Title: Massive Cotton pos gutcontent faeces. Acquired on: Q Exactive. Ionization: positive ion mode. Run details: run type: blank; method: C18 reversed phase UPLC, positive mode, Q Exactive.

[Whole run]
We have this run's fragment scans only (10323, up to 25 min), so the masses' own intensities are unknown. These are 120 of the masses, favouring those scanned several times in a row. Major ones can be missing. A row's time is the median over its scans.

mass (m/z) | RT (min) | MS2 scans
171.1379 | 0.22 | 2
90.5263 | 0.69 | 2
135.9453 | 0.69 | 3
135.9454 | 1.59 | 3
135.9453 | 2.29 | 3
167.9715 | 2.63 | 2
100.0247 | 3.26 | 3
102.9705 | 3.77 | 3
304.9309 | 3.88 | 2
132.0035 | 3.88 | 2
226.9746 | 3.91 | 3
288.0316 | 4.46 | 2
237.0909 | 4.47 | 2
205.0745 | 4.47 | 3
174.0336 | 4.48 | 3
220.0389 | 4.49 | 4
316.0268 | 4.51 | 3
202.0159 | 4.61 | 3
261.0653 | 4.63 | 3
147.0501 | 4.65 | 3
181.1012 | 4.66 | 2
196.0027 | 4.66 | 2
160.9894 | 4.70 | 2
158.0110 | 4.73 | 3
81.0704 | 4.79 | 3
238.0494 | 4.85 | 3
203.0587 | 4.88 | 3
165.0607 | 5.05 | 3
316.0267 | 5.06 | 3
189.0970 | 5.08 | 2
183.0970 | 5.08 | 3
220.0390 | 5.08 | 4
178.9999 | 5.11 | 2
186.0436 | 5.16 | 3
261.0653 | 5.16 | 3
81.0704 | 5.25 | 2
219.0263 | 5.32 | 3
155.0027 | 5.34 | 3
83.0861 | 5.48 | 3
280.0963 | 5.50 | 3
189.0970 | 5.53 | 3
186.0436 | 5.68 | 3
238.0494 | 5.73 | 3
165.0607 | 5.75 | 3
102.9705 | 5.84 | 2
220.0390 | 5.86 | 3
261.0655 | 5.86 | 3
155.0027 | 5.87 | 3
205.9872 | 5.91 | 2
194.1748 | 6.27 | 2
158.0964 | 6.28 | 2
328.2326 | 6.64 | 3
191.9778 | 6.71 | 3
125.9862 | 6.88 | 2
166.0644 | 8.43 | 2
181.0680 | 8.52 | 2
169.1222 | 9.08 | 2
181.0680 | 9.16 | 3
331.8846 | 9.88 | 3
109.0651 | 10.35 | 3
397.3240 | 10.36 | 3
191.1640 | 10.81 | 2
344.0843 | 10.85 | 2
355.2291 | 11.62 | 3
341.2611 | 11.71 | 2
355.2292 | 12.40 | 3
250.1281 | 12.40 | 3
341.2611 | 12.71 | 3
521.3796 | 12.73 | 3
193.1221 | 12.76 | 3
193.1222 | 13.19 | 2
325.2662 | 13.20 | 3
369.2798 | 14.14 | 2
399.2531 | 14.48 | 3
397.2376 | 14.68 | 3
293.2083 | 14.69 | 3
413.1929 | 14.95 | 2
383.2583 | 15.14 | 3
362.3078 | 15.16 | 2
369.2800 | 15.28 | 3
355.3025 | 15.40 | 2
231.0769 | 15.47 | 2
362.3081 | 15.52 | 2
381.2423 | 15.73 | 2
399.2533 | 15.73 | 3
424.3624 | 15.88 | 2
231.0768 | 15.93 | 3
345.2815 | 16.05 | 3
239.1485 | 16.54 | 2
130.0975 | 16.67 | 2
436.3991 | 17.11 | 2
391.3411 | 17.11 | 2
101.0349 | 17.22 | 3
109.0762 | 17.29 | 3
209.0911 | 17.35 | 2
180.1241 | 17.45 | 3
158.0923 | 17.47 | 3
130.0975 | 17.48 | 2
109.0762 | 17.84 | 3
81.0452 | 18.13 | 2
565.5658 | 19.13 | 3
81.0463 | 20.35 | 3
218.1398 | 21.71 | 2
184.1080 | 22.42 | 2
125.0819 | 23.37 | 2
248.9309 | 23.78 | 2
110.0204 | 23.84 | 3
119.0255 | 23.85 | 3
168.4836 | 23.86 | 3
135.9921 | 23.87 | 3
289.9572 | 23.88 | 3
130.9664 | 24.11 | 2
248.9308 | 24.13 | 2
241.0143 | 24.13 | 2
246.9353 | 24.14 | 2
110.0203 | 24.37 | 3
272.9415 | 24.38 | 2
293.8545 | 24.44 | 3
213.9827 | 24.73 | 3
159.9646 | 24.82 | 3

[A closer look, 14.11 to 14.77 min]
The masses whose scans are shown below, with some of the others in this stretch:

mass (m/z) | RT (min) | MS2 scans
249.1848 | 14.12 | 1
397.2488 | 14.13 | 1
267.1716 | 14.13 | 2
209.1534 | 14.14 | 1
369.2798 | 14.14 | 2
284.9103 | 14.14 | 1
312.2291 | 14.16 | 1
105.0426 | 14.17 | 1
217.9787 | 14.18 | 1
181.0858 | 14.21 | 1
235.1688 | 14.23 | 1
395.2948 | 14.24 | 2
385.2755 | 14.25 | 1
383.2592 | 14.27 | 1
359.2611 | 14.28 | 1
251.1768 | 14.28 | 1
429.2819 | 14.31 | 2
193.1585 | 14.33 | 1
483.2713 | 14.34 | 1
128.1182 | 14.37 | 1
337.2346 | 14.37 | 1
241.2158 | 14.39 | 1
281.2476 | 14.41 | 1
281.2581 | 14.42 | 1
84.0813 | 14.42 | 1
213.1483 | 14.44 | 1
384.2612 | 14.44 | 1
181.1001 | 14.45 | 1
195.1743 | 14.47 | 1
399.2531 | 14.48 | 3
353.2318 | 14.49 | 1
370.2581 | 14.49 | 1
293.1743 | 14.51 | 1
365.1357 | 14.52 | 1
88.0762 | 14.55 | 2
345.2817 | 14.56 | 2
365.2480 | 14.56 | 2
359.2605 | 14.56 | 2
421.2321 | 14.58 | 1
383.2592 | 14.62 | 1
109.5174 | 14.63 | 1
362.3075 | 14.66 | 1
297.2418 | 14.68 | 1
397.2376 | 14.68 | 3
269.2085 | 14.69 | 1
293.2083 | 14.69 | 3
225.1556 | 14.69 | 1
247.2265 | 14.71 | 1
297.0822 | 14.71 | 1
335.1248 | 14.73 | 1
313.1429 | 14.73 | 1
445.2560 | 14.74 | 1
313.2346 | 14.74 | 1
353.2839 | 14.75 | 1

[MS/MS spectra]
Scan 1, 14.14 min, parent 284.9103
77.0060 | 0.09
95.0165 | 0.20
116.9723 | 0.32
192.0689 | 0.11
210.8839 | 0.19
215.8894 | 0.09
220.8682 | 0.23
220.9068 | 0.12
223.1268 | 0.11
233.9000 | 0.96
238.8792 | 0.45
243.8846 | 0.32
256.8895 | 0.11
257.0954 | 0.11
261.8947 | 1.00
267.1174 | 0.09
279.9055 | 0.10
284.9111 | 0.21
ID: Reads as inorganic or metal-containing ion.

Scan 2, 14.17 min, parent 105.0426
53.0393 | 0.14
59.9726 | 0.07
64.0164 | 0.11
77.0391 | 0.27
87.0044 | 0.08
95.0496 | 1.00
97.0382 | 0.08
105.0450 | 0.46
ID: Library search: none. No confident formula. Small ions: 53.0393 C4H5+.

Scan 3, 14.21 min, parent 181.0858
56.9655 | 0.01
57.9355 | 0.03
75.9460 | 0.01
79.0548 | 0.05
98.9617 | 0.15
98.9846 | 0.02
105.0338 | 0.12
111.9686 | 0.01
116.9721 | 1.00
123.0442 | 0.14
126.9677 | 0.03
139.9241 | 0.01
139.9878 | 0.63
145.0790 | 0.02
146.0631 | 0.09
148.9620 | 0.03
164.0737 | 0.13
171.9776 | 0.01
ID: Tentative composition C10H13O3+. Much of the strong signal is not assigned to this ion.

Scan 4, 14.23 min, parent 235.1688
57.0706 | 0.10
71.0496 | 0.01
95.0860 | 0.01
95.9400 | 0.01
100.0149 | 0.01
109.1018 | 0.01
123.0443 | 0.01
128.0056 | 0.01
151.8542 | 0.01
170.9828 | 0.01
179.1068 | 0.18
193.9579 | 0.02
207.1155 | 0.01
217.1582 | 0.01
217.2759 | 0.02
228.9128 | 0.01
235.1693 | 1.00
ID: Likely 3,5-Ditert-butyl-4-hydroxybenzaldehyde, CC(C)(C)c1cc(C=O)cc(C(C)(C)C)c1O (C15H22O2, [M+H]+).
Peak assignments:
  57.0706: C4H9+ from *C(C)(C)C
  71.0496: C4H7O+
  95.0860: C7H11+
  109.1018: C8H13+
  123.0443: C7H7O2+
  179.1068: C11H15O2+ from *c1cc(C=O)cc(C(C)(C)C)c1O
  235.1693: C15H23O2+ precursor
Possible structures for C15H22O2 [M+H]+ (probability):
  85% 3,5-Ditert-butyl-4-hydroxybenzaldehyde, CC(C)(C)c1cc(C=O)cc(C(C)(C)C)c1O
  6% 3,5-Di-tert-butylsalicylaldehyde, CC(C)(C)c1cc(C=O)c(O)c(C(C)(C)C)c1
  9% other

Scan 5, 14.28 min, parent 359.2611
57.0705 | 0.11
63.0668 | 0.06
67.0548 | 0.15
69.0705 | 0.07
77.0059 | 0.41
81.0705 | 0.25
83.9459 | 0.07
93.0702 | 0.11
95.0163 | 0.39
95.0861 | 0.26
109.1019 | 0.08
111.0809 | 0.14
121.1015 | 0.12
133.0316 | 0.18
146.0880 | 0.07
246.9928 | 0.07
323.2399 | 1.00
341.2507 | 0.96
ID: Tentative composition C20H39O3S+. Another ion of the same compound would help confirm this.
Peak assignments:
  57.0705: C4H9+
  67.0548: C5H7+
  69.0705: C5H9+
  77.0059: C2H5OS+
  81.0705: C6H9+
  93.0702: C7H9+
  95.0163: C2H7O2S+
  95.0861: C7H11+
  109.1019: C8H13+
  111.0809: C7H11O+
  121.1015: C9H13+
  133.0316: C5H9O2S+
  323.2399: C20H35OS+
  341.2507: C20H37O2S+

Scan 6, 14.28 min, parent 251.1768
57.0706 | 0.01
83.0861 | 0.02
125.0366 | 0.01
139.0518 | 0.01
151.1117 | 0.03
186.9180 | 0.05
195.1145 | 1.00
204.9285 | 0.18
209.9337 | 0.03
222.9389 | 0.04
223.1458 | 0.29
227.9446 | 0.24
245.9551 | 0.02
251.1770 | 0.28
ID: Likely formula C12H27O3P ([M+H]+, ion C12H28O3P+). Class: Organic phosphonic acids and derivatives.
Peak assignments:
  195.1145: C8H20O3P+
  223.1458: C10H24O3P+
  251.1770: C12H28O3P+ precursor
Possible structures for C12H27O3P [M+H]+ (probability):
  48% 1-diethoxyphosphoryloctane, CCCCCCCCP(=O)(OCC)OCC
  52% other

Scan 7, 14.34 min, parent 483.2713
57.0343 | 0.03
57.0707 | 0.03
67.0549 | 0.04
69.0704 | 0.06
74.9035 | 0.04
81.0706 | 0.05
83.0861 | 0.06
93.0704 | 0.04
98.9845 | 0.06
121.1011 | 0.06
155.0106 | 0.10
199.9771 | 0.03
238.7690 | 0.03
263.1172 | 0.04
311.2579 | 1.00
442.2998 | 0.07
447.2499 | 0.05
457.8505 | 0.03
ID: Likely formula C22H43O9P ([M+H]+, ion C22H44O9P+). Class: Glycerophospholipids.
Peak assignments:
  69.0704: C5H9+
  81.0706: C6H9+
  83.0861: C6H11+
  98.9845: H4O4P+
  121.1011: C9H13+
  155.0106: C3H8O5P+
  311.2579: C19H35O3+

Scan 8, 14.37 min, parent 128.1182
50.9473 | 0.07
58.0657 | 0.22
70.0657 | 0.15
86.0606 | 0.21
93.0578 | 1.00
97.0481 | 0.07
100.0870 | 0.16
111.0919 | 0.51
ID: Composition C6H14N3+; not identified further.

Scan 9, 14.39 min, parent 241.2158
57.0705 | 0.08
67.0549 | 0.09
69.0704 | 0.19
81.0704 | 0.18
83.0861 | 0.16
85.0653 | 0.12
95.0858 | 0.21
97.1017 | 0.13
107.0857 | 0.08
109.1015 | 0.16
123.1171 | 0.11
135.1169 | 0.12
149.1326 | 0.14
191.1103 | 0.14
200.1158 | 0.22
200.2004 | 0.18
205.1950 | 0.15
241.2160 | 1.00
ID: Composition C15H29O2+; not identified further.
Peak assignments:
  57.0705: C4H9+
  67.0549: C5H7+
  69.0704: C5H9+
  81.0704: C6H9+
  83.0861: C6H11+
  85.0653: C5H9O+
  95.0858: C7H11+
  97.1017: C7H13+
  107.0857: C8H11+
  109.1015: C8H13+
  123.1171: C9H15+
  205.1950: C15H25+
  241.2160: C15H29O2+ precursor

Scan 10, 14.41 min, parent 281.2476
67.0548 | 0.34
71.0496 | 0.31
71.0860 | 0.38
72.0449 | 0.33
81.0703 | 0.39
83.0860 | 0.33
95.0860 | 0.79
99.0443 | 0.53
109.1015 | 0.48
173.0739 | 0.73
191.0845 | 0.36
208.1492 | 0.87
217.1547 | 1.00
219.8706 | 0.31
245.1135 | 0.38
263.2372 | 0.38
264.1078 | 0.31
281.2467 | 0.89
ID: Tentative composition C18H33O2+.
Peak assignments:
  67.0548: C5H7+
  71.0496: C4H7O+
  71.0860: C5H11+
  81.0703: C6H9+
  83.0860: C6H11+
  95.0860: C7H11+
  99.0443: C5H7O2+
  109.1015: C8H13+
  263.2372: C18H31O+
  281.2467: C18H33O2+ precursor

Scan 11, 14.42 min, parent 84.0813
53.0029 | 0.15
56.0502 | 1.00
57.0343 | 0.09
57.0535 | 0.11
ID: Composition C5H10N+; not identified further.
Peak assignments:
  56.0502: C3H6N+
Possible structures for C5H9N [M+H]+ (probability):
  19% Pentanenitrile, CCCCC#N
  4% 2-methyl-3-methylideneazetidine, C=C1CNC1C
  77% other

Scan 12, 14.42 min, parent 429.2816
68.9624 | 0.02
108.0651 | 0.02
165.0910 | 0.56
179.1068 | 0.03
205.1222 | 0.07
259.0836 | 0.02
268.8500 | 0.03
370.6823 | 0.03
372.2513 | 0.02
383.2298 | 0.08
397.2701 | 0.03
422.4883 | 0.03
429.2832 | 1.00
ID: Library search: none. No confident formula.

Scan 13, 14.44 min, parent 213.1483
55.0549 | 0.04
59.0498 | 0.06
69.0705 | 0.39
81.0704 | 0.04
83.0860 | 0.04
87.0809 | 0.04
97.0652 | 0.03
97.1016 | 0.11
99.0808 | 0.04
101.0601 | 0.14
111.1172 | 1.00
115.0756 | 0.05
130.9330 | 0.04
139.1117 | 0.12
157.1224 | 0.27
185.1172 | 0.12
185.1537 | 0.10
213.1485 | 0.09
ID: Composition C12H21O3+; not identified further.
Peak assignments:
  59.0498: C3H7O+
  69.0705: C5H9+
  87.0809: C5H11O+
  97.1016: C7H13+
  99.0808: C6H11O+
  101.0601: C5H9O2+
  111.1172: C8H15+
  115.0756: C6H11O2+
  139.1117: C9H15O+
  157.1224: C9H17O2+
  185.1172: C10H17O3+
  185.1537: C11H21O2+
  213.1485: C12H21O3+ precursor

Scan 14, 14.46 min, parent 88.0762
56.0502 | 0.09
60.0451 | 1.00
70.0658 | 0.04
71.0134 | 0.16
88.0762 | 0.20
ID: Likely formula C4H9NO ([M+H]+, ion C4H10NO+).
Peak assignments:
  56.0502: C3H6N+
  60.0451: C2H6NO+
  88.0762: C4H10NO+ precursor
Possible structures for C4H9NO [M+H]+ (probability):
  27% N-ethylacetamide, CCNC(C)=O
  8% Butyramide, CCCC(N)=O
  65% other

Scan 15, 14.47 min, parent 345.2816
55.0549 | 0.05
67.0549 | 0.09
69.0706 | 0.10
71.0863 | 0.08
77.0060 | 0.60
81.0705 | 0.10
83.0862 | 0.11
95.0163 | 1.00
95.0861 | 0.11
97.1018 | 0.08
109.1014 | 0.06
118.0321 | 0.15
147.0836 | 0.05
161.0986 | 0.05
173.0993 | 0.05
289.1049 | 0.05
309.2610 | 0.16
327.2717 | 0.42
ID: Level 4: C20H40O2S | [M+H]+.
Peak assignments:
  55.0549: C4H7+
  67.0549: C5H7+
  69.0706: C5H9+
  71.0863: C5H11+
  77.0060: C2H5OS+
  81.0705: C6H9+
  83.0862: C6H11+
  95.0163: C2H7O2S+
  95.0861: C7H11+
  97.1018: C7H13+
  109.1014: C8H13+
  147.0836: C7H15OS+
  173.0993: C9H17OS+
  309.2610: C20H37S+
  327.2717: C20H39OS+

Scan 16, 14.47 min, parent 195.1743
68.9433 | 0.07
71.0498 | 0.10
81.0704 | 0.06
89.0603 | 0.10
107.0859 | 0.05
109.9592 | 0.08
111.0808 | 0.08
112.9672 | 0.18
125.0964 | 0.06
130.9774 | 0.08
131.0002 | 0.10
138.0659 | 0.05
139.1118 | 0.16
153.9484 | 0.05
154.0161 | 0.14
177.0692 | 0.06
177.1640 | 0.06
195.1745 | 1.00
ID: Composition C13H23O+; not identified further.

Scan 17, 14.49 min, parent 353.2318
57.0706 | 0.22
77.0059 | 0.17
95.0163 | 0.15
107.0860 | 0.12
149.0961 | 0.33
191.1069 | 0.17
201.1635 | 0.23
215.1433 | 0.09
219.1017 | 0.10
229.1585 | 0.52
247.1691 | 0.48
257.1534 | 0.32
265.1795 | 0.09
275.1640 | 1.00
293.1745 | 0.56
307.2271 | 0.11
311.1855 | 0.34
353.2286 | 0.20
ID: Likely formula C20H32O5 ([M+H]+, ion C20H33O5+).
Peak assignments:
  57.0706: C4H9+
  107.0860: C8H11+
  149.0961: C10H13O+
  191.1069: C12H15O2+
  201.1635: C15H21+
  247.1691: C16H23O2+
  257.1534: C17H21O2+
  265.1795: C16H25O3+
  275.1640: C17H23O3+
  293.1745: C17H25O4+
  307.2271: C19H31O3+
  311.1855: C17H27O5+

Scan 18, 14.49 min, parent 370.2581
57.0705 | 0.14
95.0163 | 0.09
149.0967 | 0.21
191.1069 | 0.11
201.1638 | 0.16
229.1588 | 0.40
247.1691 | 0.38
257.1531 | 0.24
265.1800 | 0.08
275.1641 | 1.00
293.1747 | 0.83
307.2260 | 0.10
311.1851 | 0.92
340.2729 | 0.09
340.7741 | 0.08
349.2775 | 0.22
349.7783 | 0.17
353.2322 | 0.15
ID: Appears at about the same time as scan 17, and the two masses fit one molecule, C20H32O5, as [M+H]+ there and [M+NH4]+ here. That would make the ion C20H36NO5+.
Peak assignments:
  57.0705: C4H9+
  149.0967: C10H13O+
  191.1069: C12H15O2+
  201.1638: C15H21+
  265.1800: C16H25O3+
  275.1641: C17H23O3+
  293.1747: C17H25O4+
  311.1851: C17H27O5+
  353.2322: C20H33O5+

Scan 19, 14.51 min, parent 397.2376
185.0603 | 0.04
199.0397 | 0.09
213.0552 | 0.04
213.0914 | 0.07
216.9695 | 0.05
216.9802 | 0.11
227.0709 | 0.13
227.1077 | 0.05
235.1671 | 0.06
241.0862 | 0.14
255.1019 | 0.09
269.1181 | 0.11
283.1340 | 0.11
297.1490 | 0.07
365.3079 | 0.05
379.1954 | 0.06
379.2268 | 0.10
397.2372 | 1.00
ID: Tentative composition C25H33O4+.
Peak assignments:
  185.0603: C12H9O2+
  199.0397: C12H7O3+
  213.0552: C13H9O3+
  213.0914: C14H13O2+
  227.0709: C14H11O3+
  227.1077: C15H15O2+
  241.0862: C15H13O3+
  255.1019: C16H15O3+
  269.1181: C17H17O3+
  283.1340: C18H19O3+
  297.1490: C19H21O3+
  379.2268: C25H31O3+
  397.2372: C25H33O4+ precursor

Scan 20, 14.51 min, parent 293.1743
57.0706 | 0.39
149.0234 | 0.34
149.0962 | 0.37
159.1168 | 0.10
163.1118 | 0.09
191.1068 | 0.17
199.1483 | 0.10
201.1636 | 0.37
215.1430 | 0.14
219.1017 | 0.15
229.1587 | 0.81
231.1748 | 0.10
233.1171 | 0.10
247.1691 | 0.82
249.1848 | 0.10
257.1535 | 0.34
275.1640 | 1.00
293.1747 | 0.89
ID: Composition C17H25O4+; not identified further.
Peak assignments:
  57.0706: C4H9+
  149.0234: C8H5O3+
  149.0962: C10H13O+
  159.1168: C12H15+
  163.1118: C11H15O+
  191.1068: C12H15O2+
  199.1483: C15H19+
  201.1636: C15H21+
  215.1430: C15H19O+
  219.1017: C13H15O3+
  229.1587: C16H21O+
  231.1748: C16H23O+
  233.1171: C14H17O3+
  247.1691: C16H23O2+
  249.1848: C16H25O2+
  257.1535: C17H21O2+
  275.1640: C17H23O3+
  293.1747: C17H25O4+ precursor

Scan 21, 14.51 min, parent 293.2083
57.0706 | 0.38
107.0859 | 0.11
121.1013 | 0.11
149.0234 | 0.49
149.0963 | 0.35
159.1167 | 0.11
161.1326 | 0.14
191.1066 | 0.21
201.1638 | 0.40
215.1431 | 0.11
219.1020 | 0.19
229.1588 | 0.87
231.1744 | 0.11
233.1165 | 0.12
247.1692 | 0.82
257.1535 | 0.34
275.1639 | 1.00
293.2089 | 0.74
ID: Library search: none. No confident formula. Small ions: 57.0706 C4H9+.

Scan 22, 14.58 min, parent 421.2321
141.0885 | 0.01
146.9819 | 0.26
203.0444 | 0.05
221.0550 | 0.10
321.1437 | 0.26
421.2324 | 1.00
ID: Likely formula C18H39O7P ([M+Na]+, ion C18H39NaO7P+). Class: Organic phosphoric acids and derivatives.
Peak assignments:
  141.0885: C6H14NaO2+
  146.9819: C2H5NaO4P+
  203.0444: C6H13NaO4P+
  221.0550: C6H15NaO5P+
  321.1437: C12H27NaO6P+
  421.2324: C18H39NaO7P+ precursor
Possible structures for C18H39O7P [M+Na]+ (probability):
  17% Tri(butoxyethyl)phosphate, CCCCOCCOP(=O)(OCCOCCCC)OCCOCCCC
  83% other

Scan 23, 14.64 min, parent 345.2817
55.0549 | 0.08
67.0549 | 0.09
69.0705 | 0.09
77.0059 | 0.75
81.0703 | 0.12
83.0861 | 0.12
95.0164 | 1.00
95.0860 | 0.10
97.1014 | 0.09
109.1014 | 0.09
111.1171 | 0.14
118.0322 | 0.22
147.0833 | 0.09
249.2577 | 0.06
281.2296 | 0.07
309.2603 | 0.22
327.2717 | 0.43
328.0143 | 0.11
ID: C20H41O2S+ fits the precursor's mass; [M+H]+ of C20H40O2S. Structure not assigned.
Peak assignments:
  55.0549: C4H7+
  67.0549: C5H7+
  69.0705: C5H9+
  77.0059: C2H5OS+
  81.0703: C6H9+
  83.0861: C6H11+
  95.0164: C2H7O2S+
  95.0860: C7H11+
  97.1014: C7H13+
  109.1014: C8H13+
  111.1171: C8H15+
  147.0833: C7H15OS+
  249.2577: C18H33+
  281.2296: C18H33S+
  327.2717: C20H39OS+

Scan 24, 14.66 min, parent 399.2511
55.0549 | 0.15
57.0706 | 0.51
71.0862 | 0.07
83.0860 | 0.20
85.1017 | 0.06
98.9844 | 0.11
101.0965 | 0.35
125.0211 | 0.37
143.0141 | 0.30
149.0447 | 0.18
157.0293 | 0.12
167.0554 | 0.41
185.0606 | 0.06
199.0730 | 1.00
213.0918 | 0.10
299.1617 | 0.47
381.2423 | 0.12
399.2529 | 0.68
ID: C18H39O7P, seen as [M+H]+; assigned to Tri(butoxyethyl)phosphate, CCCCOCCOP(=O)(OCCOCCCC)OCCOCCCC. Class: Organic phosphoric acids and derivatives.
Peak assignments:
  55.0549: C4H7+
  57.0706: C4H9+ from *CCCC
  71.0862: C5H11+
  83.0860: C6H11+
  85.1017: C6H13+
  98.9844: H4O4P+
  101.0965: C6H13O+ from *CCOCCCC
  199.0730: C6H16O5P+
  299.1617: C12H28O6P+ from *OP(=O)(OCCOCCCC)OCCOCCCC
  381.2423: C18H38O6P+
  399.2529: C18H40O7P+ precursor
Possible structures for C18H39O7P [M+H]+ (probability):
  91% Tri(butoxyethyl)phosphate, CCCCOCCOP(=O)(OCCOCCCC)OCCOCCCC
  9% other

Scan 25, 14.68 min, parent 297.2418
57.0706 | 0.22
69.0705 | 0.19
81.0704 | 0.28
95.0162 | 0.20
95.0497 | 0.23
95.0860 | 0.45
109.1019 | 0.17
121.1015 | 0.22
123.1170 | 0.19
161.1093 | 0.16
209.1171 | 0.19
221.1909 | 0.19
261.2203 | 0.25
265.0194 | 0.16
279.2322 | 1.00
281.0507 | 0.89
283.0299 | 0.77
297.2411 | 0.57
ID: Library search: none. No confident formula. Losses from the precursor: H2O to 279.2322. Small ions: 123.1170 C9H15+, 121.1015 C9H13+, 109.1019 C8H13+, 95.0860 C7H11+, 95.0497 C6H7O+, 81.0704 C6H9+, 69.0705 C5H9+, 57.0706 C4H9+.

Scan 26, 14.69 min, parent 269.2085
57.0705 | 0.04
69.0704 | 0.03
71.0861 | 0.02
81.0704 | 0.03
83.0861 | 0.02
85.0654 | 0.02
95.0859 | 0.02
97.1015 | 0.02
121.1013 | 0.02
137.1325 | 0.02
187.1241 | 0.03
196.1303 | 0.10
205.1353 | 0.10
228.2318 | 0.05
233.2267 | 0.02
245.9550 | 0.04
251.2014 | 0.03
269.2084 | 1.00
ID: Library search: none. No confident formula. Small ions: 71.0861 C5H11+, 69.0704 C5H9+, 57.0705 C4H9+.

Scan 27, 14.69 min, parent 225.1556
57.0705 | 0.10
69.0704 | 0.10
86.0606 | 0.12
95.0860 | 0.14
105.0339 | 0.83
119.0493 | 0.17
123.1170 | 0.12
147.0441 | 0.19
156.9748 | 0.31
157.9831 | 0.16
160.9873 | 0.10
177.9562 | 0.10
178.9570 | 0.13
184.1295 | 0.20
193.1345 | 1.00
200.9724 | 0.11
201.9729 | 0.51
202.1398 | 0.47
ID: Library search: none. No confident formula.

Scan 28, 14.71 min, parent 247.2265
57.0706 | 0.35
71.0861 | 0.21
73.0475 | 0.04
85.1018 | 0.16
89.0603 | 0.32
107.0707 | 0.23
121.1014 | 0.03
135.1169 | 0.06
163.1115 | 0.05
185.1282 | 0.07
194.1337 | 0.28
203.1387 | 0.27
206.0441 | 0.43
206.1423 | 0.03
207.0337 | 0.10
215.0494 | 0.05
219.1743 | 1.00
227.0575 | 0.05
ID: Tentative composition C14H31O3+. Much of the strong signal is not assigned to this ion.

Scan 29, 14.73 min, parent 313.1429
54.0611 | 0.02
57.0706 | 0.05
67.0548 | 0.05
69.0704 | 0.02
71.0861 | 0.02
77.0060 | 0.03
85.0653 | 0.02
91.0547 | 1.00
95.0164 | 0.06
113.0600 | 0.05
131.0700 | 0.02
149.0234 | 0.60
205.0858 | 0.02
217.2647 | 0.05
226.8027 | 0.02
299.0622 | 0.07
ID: Composition C19H21O4+; not identified further. Class: Benzene and substituted derivatives.
Peak assignments:
  57.0706: C4H9+
  67.0548: C5H7+
  91.0547: C7H7+
  113.0600: C6H9O2+
  149.0234: C8H5O3+

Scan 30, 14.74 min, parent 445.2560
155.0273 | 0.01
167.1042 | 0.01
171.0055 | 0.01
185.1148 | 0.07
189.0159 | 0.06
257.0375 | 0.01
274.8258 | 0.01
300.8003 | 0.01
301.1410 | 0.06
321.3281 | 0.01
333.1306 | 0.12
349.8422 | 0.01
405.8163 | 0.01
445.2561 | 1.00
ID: Likely formula C24H38O6 ([M+Na]+, ion C24H38NaO6+).
Peak assignments:
  167.1042: C8H16NaO2+
  185.1148: C8H18NaO3+
  189.0159: C8H6NaO4+
  301.1410: C16H22NaO4+
  333.1306: C16H22NaO6+
  445.2561: C24H38NaO6+ precursor

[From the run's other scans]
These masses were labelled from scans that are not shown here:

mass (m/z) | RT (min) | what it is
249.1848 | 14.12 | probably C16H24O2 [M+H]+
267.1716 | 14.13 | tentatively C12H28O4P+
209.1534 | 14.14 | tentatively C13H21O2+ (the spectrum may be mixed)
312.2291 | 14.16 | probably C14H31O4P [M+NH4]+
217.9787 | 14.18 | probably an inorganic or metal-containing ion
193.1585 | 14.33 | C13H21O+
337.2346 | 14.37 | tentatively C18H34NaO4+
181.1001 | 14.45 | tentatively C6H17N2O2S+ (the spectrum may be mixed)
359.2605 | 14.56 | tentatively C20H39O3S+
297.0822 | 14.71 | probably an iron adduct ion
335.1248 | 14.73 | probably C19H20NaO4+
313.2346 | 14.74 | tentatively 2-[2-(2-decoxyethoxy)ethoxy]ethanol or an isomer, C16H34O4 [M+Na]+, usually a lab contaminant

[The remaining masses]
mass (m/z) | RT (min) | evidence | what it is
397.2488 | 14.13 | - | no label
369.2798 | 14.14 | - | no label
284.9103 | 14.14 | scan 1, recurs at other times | probably an inorganic or metal-containing ion (perhaps background, or a peak's tail)
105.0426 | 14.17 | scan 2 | no label
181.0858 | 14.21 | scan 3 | tentatively C10H13O3+ (the spectrum may be mixed)
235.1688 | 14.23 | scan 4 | likely 3,5-Ditert-butyl-4-hydroxybenzaldehyde, C15H22O2 [M+H]+, usually a lab contaminant
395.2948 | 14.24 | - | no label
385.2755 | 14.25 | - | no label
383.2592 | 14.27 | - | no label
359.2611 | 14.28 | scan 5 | tentatively C20H39O3S+
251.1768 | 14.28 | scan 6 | probably C12H27O3P [M+H]+
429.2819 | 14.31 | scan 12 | no label
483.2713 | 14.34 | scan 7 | probably C22H43O9P [M+H]+
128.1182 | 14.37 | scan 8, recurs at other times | probably C6H14N3+ (perhaps background, or a peak's tail)
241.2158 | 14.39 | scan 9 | C15H29O2+
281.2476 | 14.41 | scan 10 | tentatively C18H33O2+
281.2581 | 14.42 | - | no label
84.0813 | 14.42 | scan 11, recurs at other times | C5H10N+ (perhaps background, or a peak's tail)
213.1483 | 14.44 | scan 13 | C12H21O3+
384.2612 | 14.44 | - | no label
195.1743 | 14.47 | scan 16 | probably C13H23O+
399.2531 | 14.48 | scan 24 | Tri(butoxyethyl)phosphate, C18H39O7P [M+H]+, usually a lab contaminant
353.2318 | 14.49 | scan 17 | probably C20H32O5 [M+H]+
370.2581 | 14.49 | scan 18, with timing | probably [M+NH4]+ of the molecule that gives 353.2318 (C20H32O5)
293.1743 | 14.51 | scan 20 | C17H25O4+
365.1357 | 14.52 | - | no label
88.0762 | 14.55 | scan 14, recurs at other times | probably C4H9NO [M+H]+ (perhaps background, or a peak's tail)
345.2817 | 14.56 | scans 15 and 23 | probably C20H40O2S [M+H]+
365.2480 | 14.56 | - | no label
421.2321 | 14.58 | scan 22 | probably C18H39O7P [M+Na]+
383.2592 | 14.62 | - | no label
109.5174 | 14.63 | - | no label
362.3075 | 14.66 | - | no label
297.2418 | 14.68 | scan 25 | no label
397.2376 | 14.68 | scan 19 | tentatively C25H33O4+
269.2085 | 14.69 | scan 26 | no label
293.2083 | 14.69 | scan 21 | no label
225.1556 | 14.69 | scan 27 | no label
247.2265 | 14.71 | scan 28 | tentatively C14H31O3+ (the spectrum may be mixed)
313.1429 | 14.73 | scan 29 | C19H21O4+
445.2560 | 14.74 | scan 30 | probably C24H38O6 [M+Na]+
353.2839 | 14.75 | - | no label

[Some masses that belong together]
- At 14.49 min, 2 masses probably come from one molecule, C20H32O5: 353.2318 [M+H]+ and 370.2581 [M+NH4]+.